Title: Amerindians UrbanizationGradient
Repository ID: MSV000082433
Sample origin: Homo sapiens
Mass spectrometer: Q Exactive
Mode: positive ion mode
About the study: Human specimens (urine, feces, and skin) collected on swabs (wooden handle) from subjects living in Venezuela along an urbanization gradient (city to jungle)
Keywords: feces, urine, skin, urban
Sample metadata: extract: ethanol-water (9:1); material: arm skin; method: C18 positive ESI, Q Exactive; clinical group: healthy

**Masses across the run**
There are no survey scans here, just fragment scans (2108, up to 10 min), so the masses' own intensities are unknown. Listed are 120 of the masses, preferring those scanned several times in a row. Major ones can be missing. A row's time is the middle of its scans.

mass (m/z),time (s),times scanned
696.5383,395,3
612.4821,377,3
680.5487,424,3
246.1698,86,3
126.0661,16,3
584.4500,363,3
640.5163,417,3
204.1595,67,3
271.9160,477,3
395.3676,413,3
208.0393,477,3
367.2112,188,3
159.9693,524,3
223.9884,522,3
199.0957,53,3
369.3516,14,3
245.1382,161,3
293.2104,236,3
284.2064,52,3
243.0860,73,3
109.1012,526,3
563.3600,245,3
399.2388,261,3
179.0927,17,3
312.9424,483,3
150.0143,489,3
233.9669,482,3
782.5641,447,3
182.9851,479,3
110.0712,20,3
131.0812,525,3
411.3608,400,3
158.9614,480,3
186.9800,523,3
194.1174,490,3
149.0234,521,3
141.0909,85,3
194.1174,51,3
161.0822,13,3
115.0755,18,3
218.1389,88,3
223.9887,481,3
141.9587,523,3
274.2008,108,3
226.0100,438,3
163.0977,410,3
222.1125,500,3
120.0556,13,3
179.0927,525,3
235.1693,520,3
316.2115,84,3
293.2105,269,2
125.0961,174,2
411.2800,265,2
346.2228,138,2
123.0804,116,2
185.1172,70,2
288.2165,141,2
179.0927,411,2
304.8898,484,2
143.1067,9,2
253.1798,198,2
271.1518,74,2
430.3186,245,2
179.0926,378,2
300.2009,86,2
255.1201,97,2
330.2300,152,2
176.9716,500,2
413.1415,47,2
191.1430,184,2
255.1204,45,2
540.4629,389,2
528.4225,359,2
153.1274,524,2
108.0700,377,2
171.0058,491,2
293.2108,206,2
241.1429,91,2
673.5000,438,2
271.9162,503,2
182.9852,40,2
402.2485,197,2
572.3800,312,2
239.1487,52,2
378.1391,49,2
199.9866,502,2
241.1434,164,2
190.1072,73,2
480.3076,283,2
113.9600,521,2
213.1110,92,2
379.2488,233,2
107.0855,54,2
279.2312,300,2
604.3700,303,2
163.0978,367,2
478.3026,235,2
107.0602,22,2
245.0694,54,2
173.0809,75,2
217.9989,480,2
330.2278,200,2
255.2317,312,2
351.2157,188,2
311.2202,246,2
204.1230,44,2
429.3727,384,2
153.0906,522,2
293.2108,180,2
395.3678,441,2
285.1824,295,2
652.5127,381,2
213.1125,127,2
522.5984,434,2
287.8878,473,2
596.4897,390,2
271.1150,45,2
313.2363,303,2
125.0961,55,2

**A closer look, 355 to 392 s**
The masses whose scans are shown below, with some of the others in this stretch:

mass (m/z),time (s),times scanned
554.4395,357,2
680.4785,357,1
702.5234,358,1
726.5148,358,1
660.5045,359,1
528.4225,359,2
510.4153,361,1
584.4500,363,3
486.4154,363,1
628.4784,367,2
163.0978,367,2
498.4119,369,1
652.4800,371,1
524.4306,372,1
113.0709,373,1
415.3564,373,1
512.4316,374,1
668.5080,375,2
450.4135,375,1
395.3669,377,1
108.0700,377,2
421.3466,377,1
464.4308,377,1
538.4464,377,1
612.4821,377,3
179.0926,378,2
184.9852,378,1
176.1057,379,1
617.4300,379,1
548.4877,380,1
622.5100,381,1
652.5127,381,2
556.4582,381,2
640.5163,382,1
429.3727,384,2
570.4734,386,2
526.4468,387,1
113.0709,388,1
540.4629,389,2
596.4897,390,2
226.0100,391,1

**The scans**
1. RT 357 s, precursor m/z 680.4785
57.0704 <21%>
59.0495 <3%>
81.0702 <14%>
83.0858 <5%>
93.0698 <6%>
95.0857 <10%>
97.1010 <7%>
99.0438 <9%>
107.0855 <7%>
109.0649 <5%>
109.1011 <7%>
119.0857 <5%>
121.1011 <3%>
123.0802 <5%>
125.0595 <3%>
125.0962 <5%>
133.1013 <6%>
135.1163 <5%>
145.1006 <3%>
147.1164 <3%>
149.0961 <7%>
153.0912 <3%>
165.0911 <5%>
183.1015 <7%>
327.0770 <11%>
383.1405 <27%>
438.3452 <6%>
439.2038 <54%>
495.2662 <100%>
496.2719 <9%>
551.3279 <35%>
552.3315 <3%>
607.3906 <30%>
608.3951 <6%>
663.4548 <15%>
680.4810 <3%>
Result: Likely Tris(2,4-di-tert-butylphenyl)phosphate, CC(C)(C)c1ccc(OP(=O)(Oc2ccc(C(C)(C)C)cc2C(C)(C)C)Oc2ccc(C(C)(C)C)cc2C(C)(C)C)c(C(C)(C)C)c1 (C42H63O4P, [M+NH4]+). Likely class: Organic phosphoric acids and derivatives.
Peaks:
680.4810 precursor
663.4548 C42H64O4P+
607.3906 C38H56O4P+
551.3279 C34H48O4P+
495.2662 C30H40O4P+
439.2038 C26H32O4P+
383.1405 C22H24O4P+
327.0770 C18H16O4P+
149.0961 C10H13O+
135.1163 C10H15+
119.0857 C9H11+
109.1011 C8H13+
109.0649 C7H9O+
107.0855 C8H11+
97.1010 C7H13+
95.0857 C7H11+
93.0698 C7H9+
83.0858 C6H11+
81.0702 C6H9+
57.0704 C4H9+
Chance of each structure for C42H63O4P [M+NH4]+:
Tris(2,4-di-tert-butylphenyl)phosphate, CC(C)(C)c1ccc(OP(=O)(Oc2ccc(C(C)(C)C)cc2C(C)(C)C)Oc2ccc(C(C)(C)C)cc2C(C)(C)C)c(C(C)(C)C)c1, p=0.82
other, p=0.18

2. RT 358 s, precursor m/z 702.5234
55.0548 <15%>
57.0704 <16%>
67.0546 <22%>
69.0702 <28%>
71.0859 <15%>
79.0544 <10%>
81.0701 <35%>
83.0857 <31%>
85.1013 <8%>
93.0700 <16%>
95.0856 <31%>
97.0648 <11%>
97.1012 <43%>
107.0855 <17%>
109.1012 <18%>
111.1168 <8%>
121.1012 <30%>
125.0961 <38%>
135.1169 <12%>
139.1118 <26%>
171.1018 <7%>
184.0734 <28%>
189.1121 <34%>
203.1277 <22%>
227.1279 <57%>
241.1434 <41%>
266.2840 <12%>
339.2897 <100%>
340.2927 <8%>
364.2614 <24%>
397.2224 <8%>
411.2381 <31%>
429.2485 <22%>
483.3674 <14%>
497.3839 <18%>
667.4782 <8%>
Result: By mass alone: 171.1018 C9H15O3+, 135.1169 C10H15+, 111.1168 C8H15+, 109.1012 C8H13+, 107.0855 C8H11+, 97.1012 C7H13+, 95.0856 C7H11+, 93.0700 C7H9+, 85.1013 C6H13+, 83.0857 C6H11+, 81.0701 C6H9+, 79.0544 C6H7+, 71.0859 C5H11+, 69.0702 C5H9+, 67.0546 C5H7+, 57.0704 C4H9+, 55.0548 C4H7+.

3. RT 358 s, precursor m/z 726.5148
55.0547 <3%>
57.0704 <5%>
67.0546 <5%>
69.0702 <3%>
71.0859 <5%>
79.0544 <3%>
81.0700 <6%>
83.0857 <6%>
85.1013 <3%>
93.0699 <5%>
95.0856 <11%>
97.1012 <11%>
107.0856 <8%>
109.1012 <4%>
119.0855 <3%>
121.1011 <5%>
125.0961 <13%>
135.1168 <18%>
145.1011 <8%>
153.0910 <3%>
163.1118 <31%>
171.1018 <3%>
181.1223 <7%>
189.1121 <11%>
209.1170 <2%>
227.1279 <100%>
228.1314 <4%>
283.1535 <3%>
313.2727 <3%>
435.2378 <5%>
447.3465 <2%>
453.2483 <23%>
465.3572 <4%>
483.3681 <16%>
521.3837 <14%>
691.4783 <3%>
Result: Ion C40H72NO10+, likely [M+NH4]+ of C40H68O10; structure open.
Peaks:
521.3837 C31H53O6+
483.3681 C28H51O6+
453.2483 C24H37O8+
227.1279 C12H19O4+
189.1121 C9H17O4+
181.1223 C11H17O2+
163.1118 C11H15O+
145.1011 C11H13+
135.1168 C10H15+
109.1012 C8H13+
107.0856 C8H11+
97.1012 C7H13+
95.0856 C7H11+
93.0699 C7H9+
83.0857 C6H11+
81.0700 C6H9+
71.0859 C5H11+
67.0546 C5H7+
57.0704 C4H9+

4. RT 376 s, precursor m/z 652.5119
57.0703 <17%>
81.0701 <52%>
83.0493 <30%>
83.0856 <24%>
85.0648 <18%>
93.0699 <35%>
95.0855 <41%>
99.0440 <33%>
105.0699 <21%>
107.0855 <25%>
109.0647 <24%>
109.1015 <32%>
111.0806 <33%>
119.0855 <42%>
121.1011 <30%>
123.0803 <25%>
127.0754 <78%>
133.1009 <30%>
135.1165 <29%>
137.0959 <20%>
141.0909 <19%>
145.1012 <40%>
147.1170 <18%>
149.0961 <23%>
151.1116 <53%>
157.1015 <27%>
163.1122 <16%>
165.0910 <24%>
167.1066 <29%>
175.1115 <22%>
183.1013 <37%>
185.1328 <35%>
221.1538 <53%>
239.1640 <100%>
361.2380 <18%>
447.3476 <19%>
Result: Tentative composition C38H70NO7+. This scan alone may not settle the call.
Peaks:
447.3476 C28H47O4+
239.1640 C14H23O3+
221.1538 C14H21O2+
185.1328 C14H17+
183.1013 C10H15O3+
175.1115 C12H15O+
167.1066 C10H15O2+
165.0910 C10H13O2+
163.1122 C11H15O+
157.1015 C12H13+
151.1116 C10H15O+
149.0961 C10H13O+
147.1170 C11H15+
145.1012 C11H13+
141.0909 C8H13O2+
137.0959 C9H13O+
135.1165 C10H15+
127.0754 C7H11O2+
119.0855 C9H11+
111.0806 C7H11O+
109.1015 C8H13+
109.0647 C7H9O+
107.0855 C8H11+
105.0699 C8H9+
99.0440 C5H7O2+
95.0855 C7H11+
93.0699 C7H9+
85.0648 C5H9O+
83.0856 C6H11+
83.0493 C5H7O+
81.0701 C6H9+
57.0703 C4H9+

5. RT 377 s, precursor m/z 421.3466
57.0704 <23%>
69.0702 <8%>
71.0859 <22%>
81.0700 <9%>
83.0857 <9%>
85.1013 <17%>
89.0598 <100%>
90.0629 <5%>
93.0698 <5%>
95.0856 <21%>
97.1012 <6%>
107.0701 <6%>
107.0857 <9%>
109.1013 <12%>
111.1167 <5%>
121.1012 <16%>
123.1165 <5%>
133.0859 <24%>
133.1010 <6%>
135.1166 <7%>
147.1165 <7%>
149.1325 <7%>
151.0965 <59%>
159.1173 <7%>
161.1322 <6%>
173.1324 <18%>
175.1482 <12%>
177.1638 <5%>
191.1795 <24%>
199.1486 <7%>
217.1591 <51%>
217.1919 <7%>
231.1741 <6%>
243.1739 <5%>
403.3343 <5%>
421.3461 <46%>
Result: Composition C30H45O+; not identified further. This scan alone may not settle the call.
Peaks:
421.3461 precursor
403.3343 C30H43+
243.1739 C17H23O+
231.1741 C16H23O+
217.1591 C15H21O+
199.1486 C15H19+
191.1795 C14H23+
177.1638 C13H21+
175.1482 C13H19+
173.1324 C13H17+
161.1322 C12H17+
159.1173 C12H15+
149.1325 C11H17+
147.1165 C11H15+
135.1166 C10H15+
123.1165 C9H15+
111.1167 C8H15+
109.1013 C8H13+
107.0857 C8H11+
97.1012 C7H13+
95.0856 C7H11+
93.0698 C7H9+
85.1013 C6H13+
83.0857 C6H11+
81.0700 C6H9+
71.0859 C5H11+
69.0702 C5H9+
57.0704 C4H9+

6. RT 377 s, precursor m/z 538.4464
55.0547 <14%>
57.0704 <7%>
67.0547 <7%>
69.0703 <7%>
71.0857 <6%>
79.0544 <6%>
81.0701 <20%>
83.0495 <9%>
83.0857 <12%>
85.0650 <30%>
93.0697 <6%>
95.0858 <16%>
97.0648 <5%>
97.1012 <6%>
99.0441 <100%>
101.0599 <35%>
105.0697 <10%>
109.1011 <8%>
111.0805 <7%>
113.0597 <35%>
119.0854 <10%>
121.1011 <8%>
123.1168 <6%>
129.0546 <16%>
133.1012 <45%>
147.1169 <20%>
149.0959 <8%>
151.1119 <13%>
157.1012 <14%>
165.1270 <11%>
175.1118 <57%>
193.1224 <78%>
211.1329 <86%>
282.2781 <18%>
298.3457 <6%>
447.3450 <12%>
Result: Tentative composition C32H60NO5+.
Peaks:
298.3457 C20H44N+
282.2781 C18H36NO+
211.1329 C12H19O3+
193.1224 C12H17O2+
175.1118 C12H15O+
165.1270 C11H17O+
157.1012 C12H13+
151.1119 C10H15O+
149.0959 C10H13O+
147.1169 C11H15+
129.0546 C6H9O3+
123.1168 C9H15+
119.0854 C9H11+
113.0597 C6H9O2+
111.0805 C7H11O+
109.1011 C8H13+
105.0697 C8H9+
101.0599 C5H9O2+
99.0441 C5H7O2+
97.1012 C7H13+
97.0648 C6H9O+
95.0858 C7H11+
93.0697 C7H9+
85.0650 C5H9O+
83.0857 C6H11+
83.0495 C5H7O+
81.0701 C6H9+
79.0544 C6H7+
71.0857 C5H11+
69.0703 C5H9+
67.0547 C5H7+
57.0704 C4H9+
55.0547 C4H7+

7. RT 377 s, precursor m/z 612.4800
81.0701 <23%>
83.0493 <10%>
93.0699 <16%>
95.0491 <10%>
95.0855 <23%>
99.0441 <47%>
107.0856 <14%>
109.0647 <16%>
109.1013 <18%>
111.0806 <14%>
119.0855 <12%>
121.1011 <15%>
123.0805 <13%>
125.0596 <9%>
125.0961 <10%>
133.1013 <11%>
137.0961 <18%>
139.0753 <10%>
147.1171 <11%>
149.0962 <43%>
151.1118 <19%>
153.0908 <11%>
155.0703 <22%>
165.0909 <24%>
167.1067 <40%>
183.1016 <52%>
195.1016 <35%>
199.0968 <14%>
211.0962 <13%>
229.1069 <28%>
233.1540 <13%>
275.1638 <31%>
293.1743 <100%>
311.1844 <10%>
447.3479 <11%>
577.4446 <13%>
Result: Tentative composition C35H66NO7+.
Peaks:
577.4446 C35H61O6+
311.1844 C17H27O5+
293.1743 C17H25O4+
275.1638 C17H23O3+
233.1540 C15H21O2+
229.1069 C11H17O5+
211.0962 C11H15O4+
199.0968 C10H15O4+
195.1016 C11H15O3+
183.1016 C10H15O3+
167.1067 C10H15O2+
165.0909 C10H13O2+
155.0703 C8H11O3+
153.0908 C9H13O2+
151.1118 C10H15O+
149.0962 C10H13O+
147.1171 C11H15+
139.0753 C8H11O2+
137.0961 C9H13O+
125.0596 C7H9O2+
119.0855 C9H11+
111.0806 C7H11O+
109.1013 C8H13+
109.0647 C7H9O+
107.0856 C8H11+
99.0441 C5H7O2+
95.0855 C7H11+
95.0491 C6H7O+
93.0699 C7H9+
83.0493 C5H7O+
81.0701 C6H9+

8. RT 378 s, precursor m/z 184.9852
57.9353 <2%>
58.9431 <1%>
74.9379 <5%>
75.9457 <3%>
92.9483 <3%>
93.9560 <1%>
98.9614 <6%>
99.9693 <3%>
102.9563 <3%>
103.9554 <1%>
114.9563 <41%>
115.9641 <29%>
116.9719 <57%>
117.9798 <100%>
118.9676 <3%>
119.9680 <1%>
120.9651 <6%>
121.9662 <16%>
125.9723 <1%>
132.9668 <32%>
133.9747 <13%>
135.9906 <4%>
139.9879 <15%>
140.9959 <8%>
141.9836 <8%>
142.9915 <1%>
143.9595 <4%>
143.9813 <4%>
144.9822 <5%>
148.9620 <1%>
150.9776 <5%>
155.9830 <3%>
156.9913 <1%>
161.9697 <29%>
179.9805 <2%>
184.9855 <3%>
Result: Likely inorganic or metal-containing ion.

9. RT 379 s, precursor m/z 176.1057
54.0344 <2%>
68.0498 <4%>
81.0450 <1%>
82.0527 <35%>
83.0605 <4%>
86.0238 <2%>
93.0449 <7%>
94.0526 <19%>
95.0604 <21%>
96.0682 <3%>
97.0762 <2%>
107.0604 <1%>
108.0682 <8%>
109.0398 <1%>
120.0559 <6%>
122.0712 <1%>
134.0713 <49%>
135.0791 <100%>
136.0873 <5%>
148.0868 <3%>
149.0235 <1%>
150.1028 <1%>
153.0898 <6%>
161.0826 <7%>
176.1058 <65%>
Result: By mass alone: 134.0713 C7H8N3+.

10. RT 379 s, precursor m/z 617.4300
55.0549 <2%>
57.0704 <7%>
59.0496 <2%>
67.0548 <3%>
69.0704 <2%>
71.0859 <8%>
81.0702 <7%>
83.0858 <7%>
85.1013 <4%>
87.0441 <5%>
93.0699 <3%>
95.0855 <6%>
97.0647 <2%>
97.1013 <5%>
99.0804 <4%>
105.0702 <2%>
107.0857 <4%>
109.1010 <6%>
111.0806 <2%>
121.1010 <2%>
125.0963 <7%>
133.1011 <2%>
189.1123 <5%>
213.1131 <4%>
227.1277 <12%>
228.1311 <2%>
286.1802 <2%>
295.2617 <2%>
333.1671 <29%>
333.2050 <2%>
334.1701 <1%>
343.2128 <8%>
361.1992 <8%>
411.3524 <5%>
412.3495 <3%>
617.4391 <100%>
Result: By mass alone: 111.0806 C7H11O+, 109.1010 C8H13+, 107.0857 C8H11+, 105.0702 C8H9+, 97.1013 C7H13+, 95.0855 C7H11+, 93.0699 C7H9+, 87.0441 C4H7O2+, 85.1013 C6H13+, 83.0858 C6H11+, 81.0702 C6H9+, 71.0859 C5H11+, 69.0704 C5H9+, 67.0548 C5H7+, 59.0496 C3H7O+, 57.0704 C4H9+, 55.0549 C4H7+.

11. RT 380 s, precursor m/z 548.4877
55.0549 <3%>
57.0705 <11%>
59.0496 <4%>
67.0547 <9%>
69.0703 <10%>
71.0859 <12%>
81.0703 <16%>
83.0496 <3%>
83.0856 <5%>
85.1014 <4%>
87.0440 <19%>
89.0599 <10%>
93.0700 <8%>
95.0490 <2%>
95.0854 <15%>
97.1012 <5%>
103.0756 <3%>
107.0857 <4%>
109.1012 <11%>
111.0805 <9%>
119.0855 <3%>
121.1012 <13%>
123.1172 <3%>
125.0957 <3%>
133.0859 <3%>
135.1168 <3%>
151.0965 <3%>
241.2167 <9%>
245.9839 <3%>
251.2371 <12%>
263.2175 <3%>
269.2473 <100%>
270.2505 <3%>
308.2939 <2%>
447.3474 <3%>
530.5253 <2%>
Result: Ranked ion formulas (unconfirmed): C31H66NO6+, score 0.65. Top candidate: [M+NH4]+ of C31H62O6. If C31H66NO6+: assigned ions: 269.2473 C17H33O2+, 251.2371 C17H31O+, 241.2167 C15H29O2+, 111.0805 C7H11O+, 109.1012 C8H13+, 107.0857 C8H11+, 97.1012 C7H13+, 95.0854 C7H11+, 93.0700 C7H9+, 87.0440 C4H7O2+, 83.0856 C6H11+, 81.0703 C6H9+, 71.0859 C5H11+, 69.0703 C5H9+, 67.0547 C5H7+, 57.0705 C4H9+.

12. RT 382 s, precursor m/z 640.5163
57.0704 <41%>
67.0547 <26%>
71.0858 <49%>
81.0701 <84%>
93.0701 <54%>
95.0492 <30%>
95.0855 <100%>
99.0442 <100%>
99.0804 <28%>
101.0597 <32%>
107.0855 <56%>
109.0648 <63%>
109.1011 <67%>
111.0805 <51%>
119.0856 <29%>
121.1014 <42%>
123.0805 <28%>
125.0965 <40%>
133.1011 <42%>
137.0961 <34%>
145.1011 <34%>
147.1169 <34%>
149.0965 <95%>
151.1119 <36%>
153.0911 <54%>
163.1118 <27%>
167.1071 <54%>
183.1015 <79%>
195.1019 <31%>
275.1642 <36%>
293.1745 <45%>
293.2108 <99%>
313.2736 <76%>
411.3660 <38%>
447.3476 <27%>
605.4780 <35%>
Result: Tentative composition C37H70NO7+. This scan alone may not settle the call.
Peaks:
605.4780 C37H65O6+
313.2736 C19H37O3+
293.2108 C18H29O3+
293.1745 C17H25O4+
275.1642 C17H23O3+
195.1019 C11H15O3+
183.1015 C10H15O3+
167.1071 C10H15O2+
163.1118 C11H15O+
153.0911 C9H13O2+
151.1119 C10H15O+
149.0965 C10H13O+
147.1169 C11H15+
145.1011 C11H13+
137.0961 C9H13O+
119.0856 C9H11+
111.0805 C7H11O+
109.1011 C8H13+
109.0648 C7H9O+
107.0855 C8H11+
101.0597 C5H9O2+
99.0804 C6H11O+
99.0442 C5H7O2+
95.0855 C7H11+
95.0492 C6H7O+
93.0701 C7H9+
81.0701 C6H9+
71.0858 C5H11+
67.0547 C5H7+
57.0704 C4H9+

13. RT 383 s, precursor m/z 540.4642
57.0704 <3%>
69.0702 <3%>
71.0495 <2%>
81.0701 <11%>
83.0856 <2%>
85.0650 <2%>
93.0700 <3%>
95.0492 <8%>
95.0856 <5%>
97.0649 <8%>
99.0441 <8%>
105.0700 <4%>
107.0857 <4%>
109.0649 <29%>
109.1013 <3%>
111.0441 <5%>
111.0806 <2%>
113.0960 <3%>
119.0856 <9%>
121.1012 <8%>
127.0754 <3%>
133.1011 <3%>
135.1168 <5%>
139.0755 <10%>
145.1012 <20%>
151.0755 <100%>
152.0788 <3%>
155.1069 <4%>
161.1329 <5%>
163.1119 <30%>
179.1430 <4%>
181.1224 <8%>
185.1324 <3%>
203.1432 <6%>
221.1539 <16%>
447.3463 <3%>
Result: Ranked ion formulas (unconfirmed): C32H62NO5+, score 0.52. Top candidate: [M+NH4]+ of C32H58O5. If C32H62NO5+: fragment formulas: 221.1539 C14H21O2+, 203.1432 C14H19O+, 181.1224 C11H17O2+, 179.1430 C12H19O+, 163.1119 C11H15O+, 161.1329 C12H17+, 155.1069 C9H15O2+, 151.0755 C9H11O2+, 145.1012 C11H13+, 139.0755 C8H11O2+, 135.1168 C10H15+, 119.0856 C9H11+, 111.0441 C6H7O2+, 109.0649 C7H9O+, 107.0857 C8H11+, 99.0441 C5H7O2+, 97.0649 C6H9O+, 95.0856 C7H11+, 95.0492 C6H7O+, 81.0701 C6H9+.

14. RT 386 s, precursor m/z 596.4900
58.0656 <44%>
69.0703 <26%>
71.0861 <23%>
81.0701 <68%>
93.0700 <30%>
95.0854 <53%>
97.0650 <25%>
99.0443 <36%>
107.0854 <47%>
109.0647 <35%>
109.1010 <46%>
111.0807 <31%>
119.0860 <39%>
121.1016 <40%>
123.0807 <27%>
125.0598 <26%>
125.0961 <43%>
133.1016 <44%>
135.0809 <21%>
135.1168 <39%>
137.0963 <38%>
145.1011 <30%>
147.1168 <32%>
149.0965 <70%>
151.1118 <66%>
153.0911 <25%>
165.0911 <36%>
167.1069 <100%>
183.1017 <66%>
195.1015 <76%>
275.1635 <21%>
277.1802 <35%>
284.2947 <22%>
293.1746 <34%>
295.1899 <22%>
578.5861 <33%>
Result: Tentative composition C35H66NO6+.
Peaks:
295.1899 C17H27O4+
293.1746 C17H25O4+
284.2947 C18H38NO+
277.1802 C17H25O3+
275.1635 C17H23O3+
195.1015 C11H15O3+
183.1017 C10H15O3+
167.1069 C10H15O2+
165.0911 C10H13O2+
153.0911 C9H13O2+
151.1118 C10H15O+
149.0965 C10H13O+
147.1168 C11H15+
145.1011 C11H13+
137.0963 C9H13O+
135.1168 C10H15+
125.0598 C7H9O2+
119.0860 C9H11+
111.0807 C7H11O+
109.1010 C8H13+
109.0647 C7H9O+
107.0854 C8H11+
99.0443 C5H7O2+
97.0650 C6H9O+
95.0854 C7H11+
93.0700 C7H9+
81.0701 C6H9+
71.0861 C5H11+
69.0703 C5H9+

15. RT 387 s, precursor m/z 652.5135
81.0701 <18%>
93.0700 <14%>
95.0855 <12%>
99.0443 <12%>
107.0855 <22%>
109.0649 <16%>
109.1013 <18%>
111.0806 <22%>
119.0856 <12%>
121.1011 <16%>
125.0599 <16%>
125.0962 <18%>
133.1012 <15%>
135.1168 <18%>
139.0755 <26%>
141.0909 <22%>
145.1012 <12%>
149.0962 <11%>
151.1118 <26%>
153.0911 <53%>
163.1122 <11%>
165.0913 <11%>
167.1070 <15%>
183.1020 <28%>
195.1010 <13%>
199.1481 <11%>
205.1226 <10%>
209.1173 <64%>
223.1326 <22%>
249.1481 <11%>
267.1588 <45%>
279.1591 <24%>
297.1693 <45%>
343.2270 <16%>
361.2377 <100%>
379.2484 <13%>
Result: Ion C38H70NO7+, likely [M+NH4]+ of C38H66O7; structure open.
Peaks:
379.2484 C22H35O5+
343.2270 C22H31O3+
297.1693 C16H25O5+
279.1591 C16H23O4+
267.1588 C15H23O4+
249.1481 C15H21O3+
223.1326 C13H19O3+
209.1173 C12H17O3+
205.1226 C13H17O2+
199.1481 C15H19+
195.1010 C11H15O3+
183.1020 C10H15O3+
167.1070 C10H15O2+
165.0913 C10H13O2+
163.1122 C11H15O+
153.0911 C9H13O2+
151.1118 C10H15O+
149.0962 C10H13O+
145.1012 C11H13+
141.0909 C8H13O2+
139.0755 C8H11O2+
135.1168 C10H15+
125.0599 C7H9O2+
119.0856 C9H11+
111.0806 C7H11O+
109.1013 C8H13+
109.0649 C7H9O+
107.0855 C8H11+
99.0443 C5H7O2+
95.0855 C7H11+
93.0700 C7H9+
81.0701 C6H9+

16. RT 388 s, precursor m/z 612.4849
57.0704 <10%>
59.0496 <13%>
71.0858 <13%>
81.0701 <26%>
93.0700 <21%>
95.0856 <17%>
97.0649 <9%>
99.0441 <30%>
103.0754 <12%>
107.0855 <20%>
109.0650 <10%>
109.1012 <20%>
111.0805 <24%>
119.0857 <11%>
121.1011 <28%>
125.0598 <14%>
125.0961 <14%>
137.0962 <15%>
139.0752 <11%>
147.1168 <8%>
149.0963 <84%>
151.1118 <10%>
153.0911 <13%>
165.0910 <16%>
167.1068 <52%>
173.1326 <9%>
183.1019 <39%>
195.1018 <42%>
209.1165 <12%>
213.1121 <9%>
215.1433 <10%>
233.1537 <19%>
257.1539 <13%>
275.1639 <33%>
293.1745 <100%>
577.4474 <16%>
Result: Tentative composition C35H66NO7+.
Peaks:
577.4474 C35H61O6+
293.1745 C17H25O4+
275.1639 C17H23O3+
257.1539 C17H21O2+
233.1537 C15H21O2+
215.1433 C15H19O+
213.1121 C11H17O4+
209.1165 C12H17O3+
195.1018 C11H15O3+
183.1019 C10H15O3+
173.1326 C13H17+
167.1068 C10H15O2+
165.0910 C10H13O2+
153.0911 C9H13O2+
151.1118 C10H15O+
149.0963 C10H13O+
147.1168 C11H15+
139.0752 C8H11O2+
137.0962 C9H13O+
125.0598 C7H9O2+
119.0857 C9H11+
111.0805 C7H11O+
109.1012 C8H13+
109.0650 C7H9O+
107.0855 C8H11+
103.0754 C5H11O2+
99.0441 C5H7O2+
97.0649 C6H9O+
95.0856 C7H11+
93.0700 C7H9+
81.0701 C6H9+
71.0858 C5H11+
59.0496 C3H7O+
57.0704 C4H9+

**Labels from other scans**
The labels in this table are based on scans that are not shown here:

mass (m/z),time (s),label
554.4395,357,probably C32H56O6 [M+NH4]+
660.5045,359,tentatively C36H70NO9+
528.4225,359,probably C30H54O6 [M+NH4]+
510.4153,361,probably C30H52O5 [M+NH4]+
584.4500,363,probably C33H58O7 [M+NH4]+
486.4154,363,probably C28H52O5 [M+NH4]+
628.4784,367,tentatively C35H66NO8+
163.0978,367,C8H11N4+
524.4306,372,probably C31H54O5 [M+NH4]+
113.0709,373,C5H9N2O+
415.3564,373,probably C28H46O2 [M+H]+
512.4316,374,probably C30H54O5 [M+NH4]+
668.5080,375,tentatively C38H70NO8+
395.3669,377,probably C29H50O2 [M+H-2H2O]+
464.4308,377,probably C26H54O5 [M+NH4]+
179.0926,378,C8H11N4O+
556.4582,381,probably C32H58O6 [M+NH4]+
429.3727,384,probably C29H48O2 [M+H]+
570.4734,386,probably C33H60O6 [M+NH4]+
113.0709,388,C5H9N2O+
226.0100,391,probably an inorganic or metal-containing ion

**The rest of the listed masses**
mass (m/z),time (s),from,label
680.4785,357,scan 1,"likely Tris(2,4-di-tert-butylphenyl)phosphate, C42H63O4P [M+NH4]+, usually a lab contaminant"
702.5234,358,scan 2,unknown
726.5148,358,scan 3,probably C40H68O10 [M+NH4]+
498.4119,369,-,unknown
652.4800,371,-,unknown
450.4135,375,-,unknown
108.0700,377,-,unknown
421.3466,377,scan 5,probably C30H45O+
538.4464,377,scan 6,tentatively C32H60NO5+
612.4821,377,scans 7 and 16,tentatively C35H66NO7+
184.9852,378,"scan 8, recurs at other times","probably an inorganic or metal-containing ion (perhaps background, or a peak's tail)"
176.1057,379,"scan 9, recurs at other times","unknown (perhaps background, or a peak's tail)"
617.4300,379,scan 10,unknown
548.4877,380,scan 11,unknown
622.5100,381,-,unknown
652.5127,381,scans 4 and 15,probably C38H66O7 [M+NH4]+
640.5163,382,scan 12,tentatively C37H70NO7+
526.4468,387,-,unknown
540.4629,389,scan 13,unknown
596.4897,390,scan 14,tentatively C35H66NO6+